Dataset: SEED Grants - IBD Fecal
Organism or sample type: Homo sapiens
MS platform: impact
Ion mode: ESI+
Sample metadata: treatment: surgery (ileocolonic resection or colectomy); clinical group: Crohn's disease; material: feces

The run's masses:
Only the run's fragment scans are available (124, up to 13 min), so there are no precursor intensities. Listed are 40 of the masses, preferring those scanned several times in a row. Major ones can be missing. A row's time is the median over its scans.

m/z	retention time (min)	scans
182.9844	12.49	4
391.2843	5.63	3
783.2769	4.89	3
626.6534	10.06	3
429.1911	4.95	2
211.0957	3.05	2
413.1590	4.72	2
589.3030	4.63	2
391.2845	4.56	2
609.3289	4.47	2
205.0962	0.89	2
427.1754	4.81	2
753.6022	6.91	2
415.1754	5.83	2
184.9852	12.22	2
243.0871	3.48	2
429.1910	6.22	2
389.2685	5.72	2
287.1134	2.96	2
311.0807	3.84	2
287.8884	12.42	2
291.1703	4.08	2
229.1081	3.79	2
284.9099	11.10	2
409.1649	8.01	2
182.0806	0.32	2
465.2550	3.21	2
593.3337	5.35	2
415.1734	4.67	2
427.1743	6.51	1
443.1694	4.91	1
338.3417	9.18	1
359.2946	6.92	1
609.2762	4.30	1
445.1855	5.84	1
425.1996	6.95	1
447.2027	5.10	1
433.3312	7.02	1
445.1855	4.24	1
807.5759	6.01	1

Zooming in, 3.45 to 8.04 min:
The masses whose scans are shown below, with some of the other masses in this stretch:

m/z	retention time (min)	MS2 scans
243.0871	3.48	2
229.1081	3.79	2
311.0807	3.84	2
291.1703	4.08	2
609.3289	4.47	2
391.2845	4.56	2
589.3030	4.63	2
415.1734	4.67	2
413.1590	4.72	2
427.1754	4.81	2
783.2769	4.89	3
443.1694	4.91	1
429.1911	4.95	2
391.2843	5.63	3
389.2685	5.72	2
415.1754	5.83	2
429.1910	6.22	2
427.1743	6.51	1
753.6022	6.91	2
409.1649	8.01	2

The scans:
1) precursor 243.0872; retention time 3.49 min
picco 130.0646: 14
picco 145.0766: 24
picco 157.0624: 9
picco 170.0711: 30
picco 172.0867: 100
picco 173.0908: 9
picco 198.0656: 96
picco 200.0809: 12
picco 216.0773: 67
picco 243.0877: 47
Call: [M+H]+ of lumichrome (C12H10N4O2); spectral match. Cc1cc2nc3[nH]c(=O)[nH]c(=O)c3nc2cc1C.
Annotated peaks:
  243.0877: C12H11N4O2+ precursor
  200.0809: C11H10N3O+ loss of HNCO
  198.0656: C11H8N3O+ loss of CH3NO
  172.0867: C10H10N3+ loss of C2HNO2
  170.0711: C10H8N3+ loss of C2H3NO2
  130.0646: C9H8N+

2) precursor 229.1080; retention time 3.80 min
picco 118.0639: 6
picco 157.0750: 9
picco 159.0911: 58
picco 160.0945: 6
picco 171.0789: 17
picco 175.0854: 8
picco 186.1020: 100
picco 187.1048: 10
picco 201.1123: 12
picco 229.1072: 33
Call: Ion C12H13N4O+, likely [M+H]+ of C12H12N4O; structure open. Confidence 0.94.
Annotated peaks:
  229.1072: C12H13N4O+ precursor
  201.1123: C11H13N4+ loss of CO
  186.1020: C11H12N3+ loss of HNCO
  175.0854: C10H11N2O+ loss of C2H2N2
  171.0789: C10H9N3+•
  159.0911: C10H11N2+ loss of C2H2N2O
  157.0750: C10H9N2+ loss of C2H4N2O
  118.0639: C8H8N+

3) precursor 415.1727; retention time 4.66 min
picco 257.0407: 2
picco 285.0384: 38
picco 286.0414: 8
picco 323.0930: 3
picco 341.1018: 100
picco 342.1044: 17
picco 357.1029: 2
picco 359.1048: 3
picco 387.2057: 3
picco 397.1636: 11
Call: Ion C23H27O7+, likely [M+H]+ of C23H26O7; structure open. Confidence 0.99.
Annotated peaks:
  397.1636: C23H25O6+ loss of H2O
  341.1018: C19H17O6+ loss of C4H10O
  285.0384: C15H9O6+

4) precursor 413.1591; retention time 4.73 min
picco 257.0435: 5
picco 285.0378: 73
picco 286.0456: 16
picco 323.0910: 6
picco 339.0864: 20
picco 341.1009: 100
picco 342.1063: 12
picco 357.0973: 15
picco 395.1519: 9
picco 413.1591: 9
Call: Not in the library, but it fragments like Garcinone C (CC(C)=CCc1c(O)cc2oc3cc(O)c(O)c(CCC(C)(C)O)c3c(=O)c2c1O) offset by -2.0157 = -H2. That gives C23H24O7 ([M+H]+). Reads as two fewer hydrogens (one more ring or double bond). The link is tentative.
Annotated peaks:
  413.1591: C23H25O7+ precursor
  357.0973: C19H17O7+ loss of C4H8
  341.1009: C19H17O6+ loss of C4H8O
  339.0864: C19H15O6+ loss of C4H10O
  323.0910: C19H15O5+ loss of C4H10O2
  286.0456: C15H10O6+•
  285.0378: C15H9O6+
  257.0435: C14H9O5+

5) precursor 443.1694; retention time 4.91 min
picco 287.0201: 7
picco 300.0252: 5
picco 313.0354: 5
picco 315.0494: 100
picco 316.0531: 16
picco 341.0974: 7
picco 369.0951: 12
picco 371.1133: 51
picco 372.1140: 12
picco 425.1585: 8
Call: Precursor ion composition C18H20FN10O3+; no structure assigned.
Annotated peaks:
  425.1585: C18H18FN10O2+ loss of H2O
  371.1133: C16H14FN7O3+•
  369.0951: C14H10FN10O2+ loss of C4H10O

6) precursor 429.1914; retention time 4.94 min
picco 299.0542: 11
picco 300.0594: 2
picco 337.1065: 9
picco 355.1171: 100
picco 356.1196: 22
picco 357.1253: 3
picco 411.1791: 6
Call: [M+H]+ of garcinone D (C24H28O7); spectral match. COc1c(O)cc2oc3cc(O)c(CC=C(C)C)c(O)c3c(=O)c2c1CCC(C)(C)O The isomer COc1c(O)cc2oc3cc(O)c(CCC(C)(C)O)c(O)c3c(=O)c2c1C=CC(C)C fits about as well.
Annotated peaks:
  411.1791: C24H27O6+ loss of H2O
  355.1171: C20H19O6+ loss of C4H10O
  299.0542: C16H11O6+

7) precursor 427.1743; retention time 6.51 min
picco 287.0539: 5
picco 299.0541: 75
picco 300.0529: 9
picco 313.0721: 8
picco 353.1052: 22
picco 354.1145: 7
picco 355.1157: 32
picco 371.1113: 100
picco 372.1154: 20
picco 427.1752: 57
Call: Ion C24H27O7+, likely [M+H]+ of C24H26O7; structure open. Confidence 0.91.
Annotated peaks:
  427.1752: C24H27O7+ precursor
  371.1113: C20H19O7+ loss of C4H8
  355.1157: C20H19O6+ loss of C4H8O
  299.0541: C16H11O6+
  287.0539: C15H11O6+

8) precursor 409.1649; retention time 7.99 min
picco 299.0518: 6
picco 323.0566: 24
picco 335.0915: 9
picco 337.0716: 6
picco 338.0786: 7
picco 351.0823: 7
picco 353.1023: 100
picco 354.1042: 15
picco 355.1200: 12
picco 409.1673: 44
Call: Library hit: COc1c(O)cc2oc3cc4c(c(O)c3c(=O)c2c1C=CC(C)C)C=CC(C)(C)O4; C24H24O6; [M+H]+.
Annotated peaks:
  409.1673: C24H25O6+ precursor
  353.1023: C20H17O6+ loss of C4H8
  335.0915: C20H15O5+ loss of C4H10O

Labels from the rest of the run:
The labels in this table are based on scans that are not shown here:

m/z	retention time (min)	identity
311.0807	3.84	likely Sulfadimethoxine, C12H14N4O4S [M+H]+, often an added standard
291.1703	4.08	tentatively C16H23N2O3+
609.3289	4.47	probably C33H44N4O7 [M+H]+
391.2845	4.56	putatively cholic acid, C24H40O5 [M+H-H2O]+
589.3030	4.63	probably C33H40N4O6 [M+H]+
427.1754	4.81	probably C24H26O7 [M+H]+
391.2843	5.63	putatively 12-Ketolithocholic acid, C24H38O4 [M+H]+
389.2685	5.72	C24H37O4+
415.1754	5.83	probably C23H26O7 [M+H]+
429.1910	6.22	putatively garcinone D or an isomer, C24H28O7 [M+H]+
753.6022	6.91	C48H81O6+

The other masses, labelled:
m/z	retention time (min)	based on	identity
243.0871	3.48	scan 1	putatively lumichrome, C12H10N4O2 [M+H]+
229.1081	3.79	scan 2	probably C12H12N4O [M+H]+
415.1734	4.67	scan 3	probably C23H26O7 [M+H]+
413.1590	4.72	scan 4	probably C23H24O7 [M+H]+
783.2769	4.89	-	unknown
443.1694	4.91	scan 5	C18H20FN10O3+
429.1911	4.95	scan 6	putatively garcinone D or an isomer, C24H28O7 [M+H]+
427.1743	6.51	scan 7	probably C24H26O7 [M+H]+
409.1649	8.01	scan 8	putatively COc1c(O)cc2oc3cc4c(c(O)c3c(=O)c2c1C=CC(C)C)C=CC(C)(C)O4, C24H24O6 [M+H]+